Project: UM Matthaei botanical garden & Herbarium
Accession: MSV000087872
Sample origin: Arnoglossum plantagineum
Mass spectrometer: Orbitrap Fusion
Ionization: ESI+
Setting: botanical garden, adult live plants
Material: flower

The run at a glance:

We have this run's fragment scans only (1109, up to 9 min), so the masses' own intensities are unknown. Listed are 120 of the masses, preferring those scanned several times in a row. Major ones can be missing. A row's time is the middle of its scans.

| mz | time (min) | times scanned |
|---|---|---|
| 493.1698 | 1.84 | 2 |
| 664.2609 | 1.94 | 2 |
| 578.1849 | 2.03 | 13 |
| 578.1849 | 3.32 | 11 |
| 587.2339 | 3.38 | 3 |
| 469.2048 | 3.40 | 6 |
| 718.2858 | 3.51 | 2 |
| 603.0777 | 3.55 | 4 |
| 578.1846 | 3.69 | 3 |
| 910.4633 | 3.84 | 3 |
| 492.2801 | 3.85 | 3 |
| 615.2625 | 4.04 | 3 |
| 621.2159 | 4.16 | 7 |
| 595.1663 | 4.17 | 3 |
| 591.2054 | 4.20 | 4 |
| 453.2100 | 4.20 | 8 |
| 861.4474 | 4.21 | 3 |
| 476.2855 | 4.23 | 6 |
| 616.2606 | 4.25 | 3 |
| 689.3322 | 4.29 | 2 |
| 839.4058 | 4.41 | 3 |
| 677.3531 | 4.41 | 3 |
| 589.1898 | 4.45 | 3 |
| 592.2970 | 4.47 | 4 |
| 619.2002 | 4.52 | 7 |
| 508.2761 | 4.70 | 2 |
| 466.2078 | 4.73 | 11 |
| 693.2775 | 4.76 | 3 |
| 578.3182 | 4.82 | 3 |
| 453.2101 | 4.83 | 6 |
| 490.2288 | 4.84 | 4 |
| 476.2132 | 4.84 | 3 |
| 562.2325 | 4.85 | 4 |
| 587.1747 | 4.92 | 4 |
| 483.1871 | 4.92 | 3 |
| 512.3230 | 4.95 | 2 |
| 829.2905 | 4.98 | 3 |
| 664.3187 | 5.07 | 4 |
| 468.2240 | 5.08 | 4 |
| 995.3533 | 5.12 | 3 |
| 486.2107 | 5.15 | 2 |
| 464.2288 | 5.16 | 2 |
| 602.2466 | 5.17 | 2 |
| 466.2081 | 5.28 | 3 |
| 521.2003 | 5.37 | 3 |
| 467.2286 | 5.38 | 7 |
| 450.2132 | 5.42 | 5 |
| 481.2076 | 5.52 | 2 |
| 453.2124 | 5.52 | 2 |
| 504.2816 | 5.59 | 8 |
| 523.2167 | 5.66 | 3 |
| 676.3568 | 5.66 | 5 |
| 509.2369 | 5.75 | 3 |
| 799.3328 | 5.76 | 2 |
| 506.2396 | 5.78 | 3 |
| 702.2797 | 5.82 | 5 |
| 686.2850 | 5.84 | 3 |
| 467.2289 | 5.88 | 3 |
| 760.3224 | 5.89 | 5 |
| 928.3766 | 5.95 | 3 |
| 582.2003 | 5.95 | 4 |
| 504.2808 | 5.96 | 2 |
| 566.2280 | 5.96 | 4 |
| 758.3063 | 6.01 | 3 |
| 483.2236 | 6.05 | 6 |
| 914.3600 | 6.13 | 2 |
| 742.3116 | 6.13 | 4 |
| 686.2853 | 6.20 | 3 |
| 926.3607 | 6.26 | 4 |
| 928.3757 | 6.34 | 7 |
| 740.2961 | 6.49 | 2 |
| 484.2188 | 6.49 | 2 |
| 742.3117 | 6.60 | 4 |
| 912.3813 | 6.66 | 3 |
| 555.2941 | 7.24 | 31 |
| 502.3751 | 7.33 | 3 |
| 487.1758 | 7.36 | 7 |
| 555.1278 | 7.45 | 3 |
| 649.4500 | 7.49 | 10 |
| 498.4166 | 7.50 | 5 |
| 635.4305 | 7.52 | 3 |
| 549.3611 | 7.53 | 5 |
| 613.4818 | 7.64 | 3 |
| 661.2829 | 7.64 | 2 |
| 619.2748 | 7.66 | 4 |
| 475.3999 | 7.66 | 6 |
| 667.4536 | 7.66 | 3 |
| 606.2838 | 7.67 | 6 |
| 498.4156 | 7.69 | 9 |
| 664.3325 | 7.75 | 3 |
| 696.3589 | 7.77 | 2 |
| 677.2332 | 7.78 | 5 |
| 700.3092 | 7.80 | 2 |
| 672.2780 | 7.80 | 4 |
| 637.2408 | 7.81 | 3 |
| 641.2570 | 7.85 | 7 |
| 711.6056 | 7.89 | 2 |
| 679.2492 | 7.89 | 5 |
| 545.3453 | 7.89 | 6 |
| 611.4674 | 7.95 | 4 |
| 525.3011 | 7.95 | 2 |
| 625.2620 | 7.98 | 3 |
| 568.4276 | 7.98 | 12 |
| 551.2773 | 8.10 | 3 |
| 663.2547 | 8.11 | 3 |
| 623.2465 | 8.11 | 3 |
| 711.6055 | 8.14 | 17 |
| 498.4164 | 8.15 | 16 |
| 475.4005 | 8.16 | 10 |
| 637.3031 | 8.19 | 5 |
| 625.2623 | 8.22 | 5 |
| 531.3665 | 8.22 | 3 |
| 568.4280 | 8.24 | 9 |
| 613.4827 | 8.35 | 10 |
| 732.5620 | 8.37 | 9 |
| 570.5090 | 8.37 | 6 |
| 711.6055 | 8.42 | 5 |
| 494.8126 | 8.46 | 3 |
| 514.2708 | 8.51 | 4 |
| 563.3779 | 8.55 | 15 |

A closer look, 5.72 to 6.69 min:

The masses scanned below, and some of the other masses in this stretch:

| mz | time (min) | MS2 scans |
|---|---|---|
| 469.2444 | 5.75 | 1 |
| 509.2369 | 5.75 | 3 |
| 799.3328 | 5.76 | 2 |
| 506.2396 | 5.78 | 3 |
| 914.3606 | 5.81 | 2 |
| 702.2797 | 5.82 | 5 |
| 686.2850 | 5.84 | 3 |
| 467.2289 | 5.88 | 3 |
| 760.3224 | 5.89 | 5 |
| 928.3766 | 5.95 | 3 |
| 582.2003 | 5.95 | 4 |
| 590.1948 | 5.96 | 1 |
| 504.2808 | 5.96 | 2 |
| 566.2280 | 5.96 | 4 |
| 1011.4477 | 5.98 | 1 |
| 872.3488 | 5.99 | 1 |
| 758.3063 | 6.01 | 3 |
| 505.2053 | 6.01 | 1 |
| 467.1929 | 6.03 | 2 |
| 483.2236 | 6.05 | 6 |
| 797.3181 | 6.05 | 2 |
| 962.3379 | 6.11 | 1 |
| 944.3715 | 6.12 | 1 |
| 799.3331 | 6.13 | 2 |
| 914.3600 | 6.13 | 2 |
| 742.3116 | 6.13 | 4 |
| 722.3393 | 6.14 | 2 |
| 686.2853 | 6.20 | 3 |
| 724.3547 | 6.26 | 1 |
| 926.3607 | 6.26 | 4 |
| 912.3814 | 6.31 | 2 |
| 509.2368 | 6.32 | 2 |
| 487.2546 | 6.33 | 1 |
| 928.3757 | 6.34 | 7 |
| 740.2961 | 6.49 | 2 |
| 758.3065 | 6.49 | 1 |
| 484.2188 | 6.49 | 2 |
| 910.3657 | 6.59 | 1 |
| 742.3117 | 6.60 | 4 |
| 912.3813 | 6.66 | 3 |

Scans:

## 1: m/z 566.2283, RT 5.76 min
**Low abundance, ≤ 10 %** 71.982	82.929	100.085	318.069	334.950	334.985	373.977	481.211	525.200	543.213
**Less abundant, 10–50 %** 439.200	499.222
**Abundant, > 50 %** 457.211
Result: Tentative formulas, best first: C33H32N3O6+ 0.11. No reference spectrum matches.

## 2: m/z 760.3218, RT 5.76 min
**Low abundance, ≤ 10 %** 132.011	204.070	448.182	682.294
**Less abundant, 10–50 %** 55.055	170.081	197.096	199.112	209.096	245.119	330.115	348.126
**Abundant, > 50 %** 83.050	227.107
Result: By mass alone: 83.050 C5H7O+, 55.055 C4H7+. No formula scored well. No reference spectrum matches.

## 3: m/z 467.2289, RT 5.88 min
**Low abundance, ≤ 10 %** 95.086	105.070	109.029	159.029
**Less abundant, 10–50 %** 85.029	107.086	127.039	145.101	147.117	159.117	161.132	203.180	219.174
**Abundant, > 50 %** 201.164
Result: Composition C24H35O9+; not identified further. This scan alone may not settle the call.
Assigned peaks:
- 85.029 C4H5O2+
- 95.086 C7H11+
- 105.070 C8H9+
- 107.086 C8H11+
- 109.029 C6H5O2+
- 127.039 C6H7O3+
- 145.101 C11H13+
- 147.117 C11H15+
- 159.029 C6H7O5+
- 159.117 C12H15+
- 161.132 C12H17+
- 201.164 C15H21+
- 203.180 C15H23+
- 219.174 C15H23O+

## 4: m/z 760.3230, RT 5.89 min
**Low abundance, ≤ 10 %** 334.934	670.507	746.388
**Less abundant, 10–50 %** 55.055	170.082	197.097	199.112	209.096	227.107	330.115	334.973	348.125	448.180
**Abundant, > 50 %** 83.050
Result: By mass alone: 170.082 C8H12NO3+, 83.050 C5H7O+, 55.055 C4H7+. No formula scored well. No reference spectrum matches.

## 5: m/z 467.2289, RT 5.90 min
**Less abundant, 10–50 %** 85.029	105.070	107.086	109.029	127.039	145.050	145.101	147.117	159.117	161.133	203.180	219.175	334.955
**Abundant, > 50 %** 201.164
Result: Composition C24H35O9+; not identified further. This scan alone may not settle the call.
Assigned peaks:
- 85.029 C4H5O2+
- 105.070 C8H9+
- 107.086 C8H11+
- 109.029 C6H5O2+
- 127.039 C6H7O3+
- 145.050 C6H9O4+
- 145.101 C11H13+
- 147.117 C11H15+
- 159.117 C12H15+
- 161.133 C12H17+
- 201.164 C15H21+
- 203.180 C15H23+
- 219.175 C15H23O+

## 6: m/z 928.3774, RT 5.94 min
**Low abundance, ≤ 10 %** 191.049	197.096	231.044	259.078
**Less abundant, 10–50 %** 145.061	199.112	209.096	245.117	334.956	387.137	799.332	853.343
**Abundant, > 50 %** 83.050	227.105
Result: By mass alone: 145.061 C5H9N2O3+, 83.050 C5H7O+. No formula scored well. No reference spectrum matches.

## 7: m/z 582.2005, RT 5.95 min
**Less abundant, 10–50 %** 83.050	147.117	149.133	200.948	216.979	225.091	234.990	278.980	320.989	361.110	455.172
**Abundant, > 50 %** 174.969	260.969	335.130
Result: By mass alone: 149.133 C11H17+, 147.117 C11H15+, 83.050 C5H7O+. No formula scored well. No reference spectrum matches.

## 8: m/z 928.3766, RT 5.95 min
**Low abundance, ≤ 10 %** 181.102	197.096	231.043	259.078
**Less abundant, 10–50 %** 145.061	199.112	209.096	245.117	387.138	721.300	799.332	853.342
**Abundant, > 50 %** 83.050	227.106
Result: Mass differences fit C2H5NO2 to 853.342, C5H7NO3 to 799.332. By mass alone: 145.061 C5H9N2O3+, 83.050 C5H7O+. No formula scored well. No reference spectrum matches.

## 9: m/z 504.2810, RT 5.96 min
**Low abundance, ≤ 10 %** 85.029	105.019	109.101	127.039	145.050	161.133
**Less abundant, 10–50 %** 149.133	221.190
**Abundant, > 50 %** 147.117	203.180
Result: Ion C24H42NO10+, likely [M+NH4]+ of C24H38O10; structure open. Class: Prenol lipids.
Assigned peaks:
- 85.029 C4H5O2+
- 105.019 C3H5O4+
- 127.039 C6H7O3+
- 147.117 C11H15+
- 149.133 C11H17+
- 203.180 C15H23+
- 221.190 C15H25O+

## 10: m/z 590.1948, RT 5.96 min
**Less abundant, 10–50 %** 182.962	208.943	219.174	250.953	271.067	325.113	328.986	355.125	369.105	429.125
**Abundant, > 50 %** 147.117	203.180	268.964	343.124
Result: By mass alone: 147.117 C11H15+. No formula scored well. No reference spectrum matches.

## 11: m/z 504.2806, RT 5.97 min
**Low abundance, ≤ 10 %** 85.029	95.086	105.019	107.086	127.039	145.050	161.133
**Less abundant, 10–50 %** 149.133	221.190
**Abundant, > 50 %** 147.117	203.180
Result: Ion C24H42NO10+, likely [M+NH4]+ of C24H38O10; structure open. Class: Prenol lipids.
Assigned peaks:
- 85.029 C4H5O2+
- 105.019 C3H5O4+
- 127.039 C6H7O3+
- 147.117 C11H15+
- 149.133 C11H17+
- 203.180 C15H23+
- 221.190 C15H25O+

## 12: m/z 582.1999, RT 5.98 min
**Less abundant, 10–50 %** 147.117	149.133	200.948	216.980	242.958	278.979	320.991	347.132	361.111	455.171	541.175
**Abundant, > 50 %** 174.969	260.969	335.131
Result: By mass alone: 149.133 C11H17+, 147.117 C11H15+. No formula scored well. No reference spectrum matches.

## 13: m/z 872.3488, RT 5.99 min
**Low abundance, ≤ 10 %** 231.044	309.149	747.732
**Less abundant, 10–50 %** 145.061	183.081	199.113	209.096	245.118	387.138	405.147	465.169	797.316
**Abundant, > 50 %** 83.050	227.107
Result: Tentative composition C38H59NNaO20+. Another ion of the same compound would help confirm this.
Assigned peaks:
- 83.050 C5H7O+
- 183.081 C13H11O+
- 199.113 C14H15O+
- 209.096 C15H13O+
- 227.107 C15H15O2+
- 245.118 C15H17O3+
- 309.149 C20H21O3+

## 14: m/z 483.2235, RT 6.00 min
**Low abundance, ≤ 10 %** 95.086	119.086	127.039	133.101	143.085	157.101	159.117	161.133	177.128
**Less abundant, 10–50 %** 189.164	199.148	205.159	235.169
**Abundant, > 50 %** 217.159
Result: Composition C24H35O10+; not identified further.
Assigned peaks:
- 119.086 C9H11+
- 127.039 C6H7O3+
- 133.101 C10H13+
- 143.085 C11H11+
- 157.101 C12H13+
- 159.117 C12H15+
- 161.133 C12H17+
- 177.128 C12H17O+
- 189.164 C14H21+
- 199.148 C15H19+
- 205.159 C14H21O+
- 217.159 C15H21O+
- 235.169 C15H23O2+

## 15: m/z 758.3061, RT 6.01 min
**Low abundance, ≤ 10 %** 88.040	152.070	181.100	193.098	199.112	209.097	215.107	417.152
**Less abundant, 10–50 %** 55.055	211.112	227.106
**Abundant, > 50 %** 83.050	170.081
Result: By mass alone: 88.040 C3H6NO2+, 83.050 C5H7O+, 55.055 C4H7+. No formula scored well. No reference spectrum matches.

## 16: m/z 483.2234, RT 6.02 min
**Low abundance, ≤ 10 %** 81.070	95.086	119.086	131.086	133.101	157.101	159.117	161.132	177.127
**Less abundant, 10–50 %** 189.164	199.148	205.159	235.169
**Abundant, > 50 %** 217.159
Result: Composition C24H35O10+; not identified further. Class: Prenol lipids.
Assigned peaks:
- 95.086 C7H11+
- 133.101 C10H13+
- 157.101 C12H13+
- 159.117 C12H15+
- 161.132 C12H17+
- 177.127 C12H17O+
- 189.164 C14H21+
- 199.148 C15H19+
- 205.159 C14H21O+
- 217.159 C15H21O+
- 235.169 C15H23O2+

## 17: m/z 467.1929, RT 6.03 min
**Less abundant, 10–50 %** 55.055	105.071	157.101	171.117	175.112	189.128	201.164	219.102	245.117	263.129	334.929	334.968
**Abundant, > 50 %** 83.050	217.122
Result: Tentative composition C23H31O10+. Another ion of the same compound would help confirm this.
Assigned peaks:
- 55.055 C4H7+
- 83.050 C5H7O+
- 105.071 C8H9+
- 157.101 C12H13+
- 171.117 C13H15+
- 175.112 C12H15O+
- 189.128 C13H17O+
- 201.164 C15H21+
- 217.122 C14H17O2+
- 219.102 C13H15O3+
- 245.117 C15H17O3+
- 263.129 C15H19O4+

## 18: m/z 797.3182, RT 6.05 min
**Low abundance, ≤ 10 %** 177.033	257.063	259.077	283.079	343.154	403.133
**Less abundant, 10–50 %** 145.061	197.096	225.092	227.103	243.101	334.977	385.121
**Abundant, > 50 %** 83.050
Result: By mass alone: 145.061 C5H9N2O3+, 83.050 C5H7O+. No formula scored well. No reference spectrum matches.

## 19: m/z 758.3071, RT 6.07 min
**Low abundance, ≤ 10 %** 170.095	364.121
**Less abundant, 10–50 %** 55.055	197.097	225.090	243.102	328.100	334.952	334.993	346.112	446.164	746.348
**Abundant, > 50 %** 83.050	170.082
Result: By mass alone: 170.082 C8H12NO3+, 83.050 C5H7O+, 55.055 C4H7+. No formula scored well. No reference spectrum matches.

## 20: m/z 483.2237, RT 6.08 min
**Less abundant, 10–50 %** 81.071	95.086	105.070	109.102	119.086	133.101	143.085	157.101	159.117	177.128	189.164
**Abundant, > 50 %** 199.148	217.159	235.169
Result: Ion C24H35O10+, likely [M+H]+ of C24H34O10; structure open. Class: Prenol lipids.
Assigned peaks:
- 81.071 C6H9+
- 95.086 C7H11+
- 105.070 C8H9+
- 109.102 C8H13+
- 119.086 C9H11+
- 133.101 C10H13+
- 143.085 C11H11+
- 157.101 C12H13+
- 159.117 C12H15+
- 177.128 C12H17O+
- 189.164 C14H21+
- 199.148 C15H19+
- 217.159 C15H21O+
- 235.169 C15H23O2+

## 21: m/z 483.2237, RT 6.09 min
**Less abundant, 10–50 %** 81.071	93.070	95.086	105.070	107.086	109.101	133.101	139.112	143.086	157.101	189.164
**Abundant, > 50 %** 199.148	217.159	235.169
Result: Composition C24H35O10+; not identified further.
Assigned peaks:
- 81.071 C6H9+
- 93.070 C7H9+
- 95.086 C7H11+
- 105.070 C8H9+
- 107.086 C8H11+
- 109.101 C8H13+
- 133.101 C10H13+
- 139.112 C9H15O+
- 143.086 C11H11+
- 157.101 C12H13+
- 189.164 C14H21+
- 199.148 C15H19+
- 217.159 C15H21O+
- 235.169 C15H23O2+

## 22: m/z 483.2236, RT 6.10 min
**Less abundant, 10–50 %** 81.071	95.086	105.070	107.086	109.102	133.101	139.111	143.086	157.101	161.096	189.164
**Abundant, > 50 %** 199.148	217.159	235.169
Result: Composition C24H35O10+; not identified further.
Assigned peaks:
- 81.071 C6H9+
- 95.086 C7H11+
- 105.070 C8H9+
- 107.086 C8H11+
- 109.102 C8H13+
- 133.101 C10H13+
- 139.111 C9H15O+
- 143.086 C11H11+
- 157.101 C12H13+
- 161.096 C11H13O+
- 189.164 C14H21+
- 199.148 C15H19+
- 217.159 C15H21O+
- 235.169 C15H23O2+

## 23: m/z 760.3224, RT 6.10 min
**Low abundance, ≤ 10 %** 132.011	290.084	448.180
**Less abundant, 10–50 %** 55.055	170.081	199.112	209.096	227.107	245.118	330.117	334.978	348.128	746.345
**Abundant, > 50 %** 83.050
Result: By mass alone: 83.050 C5H7O+, 55.055 C4H7+. No formula scored well. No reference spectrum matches.

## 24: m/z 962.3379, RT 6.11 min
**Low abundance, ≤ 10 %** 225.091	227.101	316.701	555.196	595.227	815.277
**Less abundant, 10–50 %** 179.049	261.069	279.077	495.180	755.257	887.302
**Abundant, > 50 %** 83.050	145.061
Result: By mass alone: 145.061 C5H9N2O3+, 83.050 C5H7O+. No formula scored well. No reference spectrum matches.

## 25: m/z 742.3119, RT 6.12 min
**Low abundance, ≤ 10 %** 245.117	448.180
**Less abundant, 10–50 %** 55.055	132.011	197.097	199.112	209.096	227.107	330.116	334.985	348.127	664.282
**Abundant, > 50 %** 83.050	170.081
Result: By mass alone: 83.050 C5H7O+, 55.055 C4H7+. No formula scored well. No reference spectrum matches.

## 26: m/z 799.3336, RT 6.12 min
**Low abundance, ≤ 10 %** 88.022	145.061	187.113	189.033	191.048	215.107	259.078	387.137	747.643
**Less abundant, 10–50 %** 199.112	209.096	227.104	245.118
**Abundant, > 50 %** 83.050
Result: By mass alone: 145.061 C5H9N2O3+, 83.050 C5H7O+. No formula scored well. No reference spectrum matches.

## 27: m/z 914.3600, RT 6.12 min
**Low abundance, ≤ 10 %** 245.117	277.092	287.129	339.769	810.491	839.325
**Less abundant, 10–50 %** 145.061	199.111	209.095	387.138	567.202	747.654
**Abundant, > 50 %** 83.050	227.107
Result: By mass alone: 145.061 C5H9N2O3+, 83.050 C5H7O+. No formula scored well. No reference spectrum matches.

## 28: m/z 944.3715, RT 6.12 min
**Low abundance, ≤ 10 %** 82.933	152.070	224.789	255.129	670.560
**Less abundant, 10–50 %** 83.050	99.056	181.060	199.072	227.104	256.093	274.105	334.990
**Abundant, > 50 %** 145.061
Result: By mass alone: 145.061 C5H9N2O3+, 99.056 C4H7N2O+, 83.050 C5H7O+. No formula scored well. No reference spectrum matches.

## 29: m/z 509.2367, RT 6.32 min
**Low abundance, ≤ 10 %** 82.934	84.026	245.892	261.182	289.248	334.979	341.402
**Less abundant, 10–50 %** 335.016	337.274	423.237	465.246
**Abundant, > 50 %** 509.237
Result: Ion C24H38NaO10+, likely [M+Na]+ of C24H38O10; structure open.
Assigned peaks:
- 261.182 C15H26NaO2+
- 337.274 C21H37O3+ (C3HNaO7 lost)
- 423.237 C21H36NaO7+ (C3H2O3 lost)
- 465.246 C23H38NaO8+ (CO2 lost)
- 509.237 C24H38NaO10+ precursor

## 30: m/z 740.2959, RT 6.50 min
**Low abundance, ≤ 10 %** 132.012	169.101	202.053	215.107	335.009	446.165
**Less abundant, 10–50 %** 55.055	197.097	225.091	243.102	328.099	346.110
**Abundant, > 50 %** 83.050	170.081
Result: By mass alone: 169.101 C13H13+, 83.050 C5H7O+, 55.055 C4H7+. No formula scored well. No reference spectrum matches.

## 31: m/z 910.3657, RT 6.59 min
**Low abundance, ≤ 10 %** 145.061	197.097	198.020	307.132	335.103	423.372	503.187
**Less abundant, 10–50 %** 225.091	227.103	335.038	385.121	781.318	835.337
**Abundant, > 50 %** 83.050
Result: Mass differences fit C2H5NO2 to 835.337. By mass alone: 145.061 C5H9N2O3+, 83.050 C5H7O+. No formula scored well. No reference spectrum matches.

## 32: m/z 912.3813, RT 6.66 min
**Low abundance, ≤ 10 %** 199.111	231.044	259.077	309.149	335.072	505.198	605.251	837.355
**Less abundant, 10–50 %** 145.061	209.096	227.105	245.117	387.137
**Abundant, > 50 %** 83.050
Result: By mass alone: 145.061 C5H9N2O3+, 83.050 C5H7O+. No formula scored well. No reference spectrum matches.

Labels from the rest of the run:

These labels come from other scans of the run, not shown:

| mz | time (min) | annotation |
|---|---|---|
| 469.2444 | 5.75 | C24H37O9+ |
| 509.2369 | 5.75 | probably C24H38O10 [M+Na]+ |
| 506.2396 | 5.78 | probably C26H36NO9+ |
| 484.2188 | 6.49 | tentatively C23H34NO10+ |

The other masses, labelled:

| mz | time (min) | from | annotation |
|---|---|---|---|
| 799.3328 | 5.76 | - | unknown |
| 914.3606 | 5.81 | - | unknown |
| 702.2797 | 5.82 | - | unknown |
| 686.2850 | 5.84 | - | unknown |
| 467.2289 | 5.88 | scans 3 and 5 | probably C24H35O9+ |
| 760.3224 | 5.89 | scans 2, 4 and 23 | unknown |
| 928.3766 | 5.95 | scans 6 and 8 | unknown |
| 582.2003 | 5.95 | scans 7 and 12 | unknown |
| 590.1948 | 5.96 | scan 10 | unknown |
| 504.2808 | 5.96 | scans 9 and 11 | probably C24H38O10 [M+NH4]+ |
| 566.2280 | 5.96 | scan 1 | unknown |
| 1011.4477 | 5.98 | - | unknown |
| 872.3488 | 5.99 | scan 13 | tentatively C38H59NNaO20+ |
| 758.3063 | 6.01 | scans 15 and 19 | unknown |
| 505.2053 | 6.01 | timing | probably [M+Na]+ of the molecule that gives 483.2236 (C24H34O10) |
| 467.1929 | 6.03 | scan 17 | tentatively C23H31O10+ |
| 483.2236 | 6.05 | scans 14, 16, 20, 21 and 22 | probably C24H34O10 [M+H]+ |
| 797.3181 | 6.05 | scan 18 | unknown |
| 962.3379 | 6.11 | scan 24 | unknown |
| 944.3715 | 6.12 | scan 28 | unknown |
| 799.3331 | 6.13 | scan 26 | unknown |
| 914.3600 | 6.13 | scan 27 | unknown |
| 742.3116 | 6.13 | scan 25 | unknown |
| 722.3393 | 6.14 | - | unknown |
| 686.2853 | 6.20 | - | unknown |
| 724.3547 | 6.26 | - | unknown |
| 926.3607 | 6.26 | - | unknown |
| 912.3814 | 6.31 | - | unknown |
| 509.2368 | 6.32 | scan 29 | probably C24H38O10 [M+Na]+ |
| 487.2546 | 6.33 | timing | probably [M+H]+ of the molecule that gives 509.2368 (C24H38O10) |
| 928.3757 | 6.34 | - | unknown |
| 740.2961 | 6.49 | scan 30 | unknown |
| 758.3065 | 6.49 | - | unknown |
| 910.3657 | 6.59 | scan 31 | unknown |
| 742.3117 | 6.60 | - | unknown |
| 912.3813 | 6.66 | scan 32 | unknown |

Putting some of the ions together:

- At 6.05 min, 2 masses probably come from one molecule, C24H34O10: 483.2236 [M+H]+ and 505.2053 [M+Na]+.
- At 6.32 min, 2 masses probably come from one molecule, C24H38O10: 509.2368 [M+Na]+ and 487.2546 [M+H]+.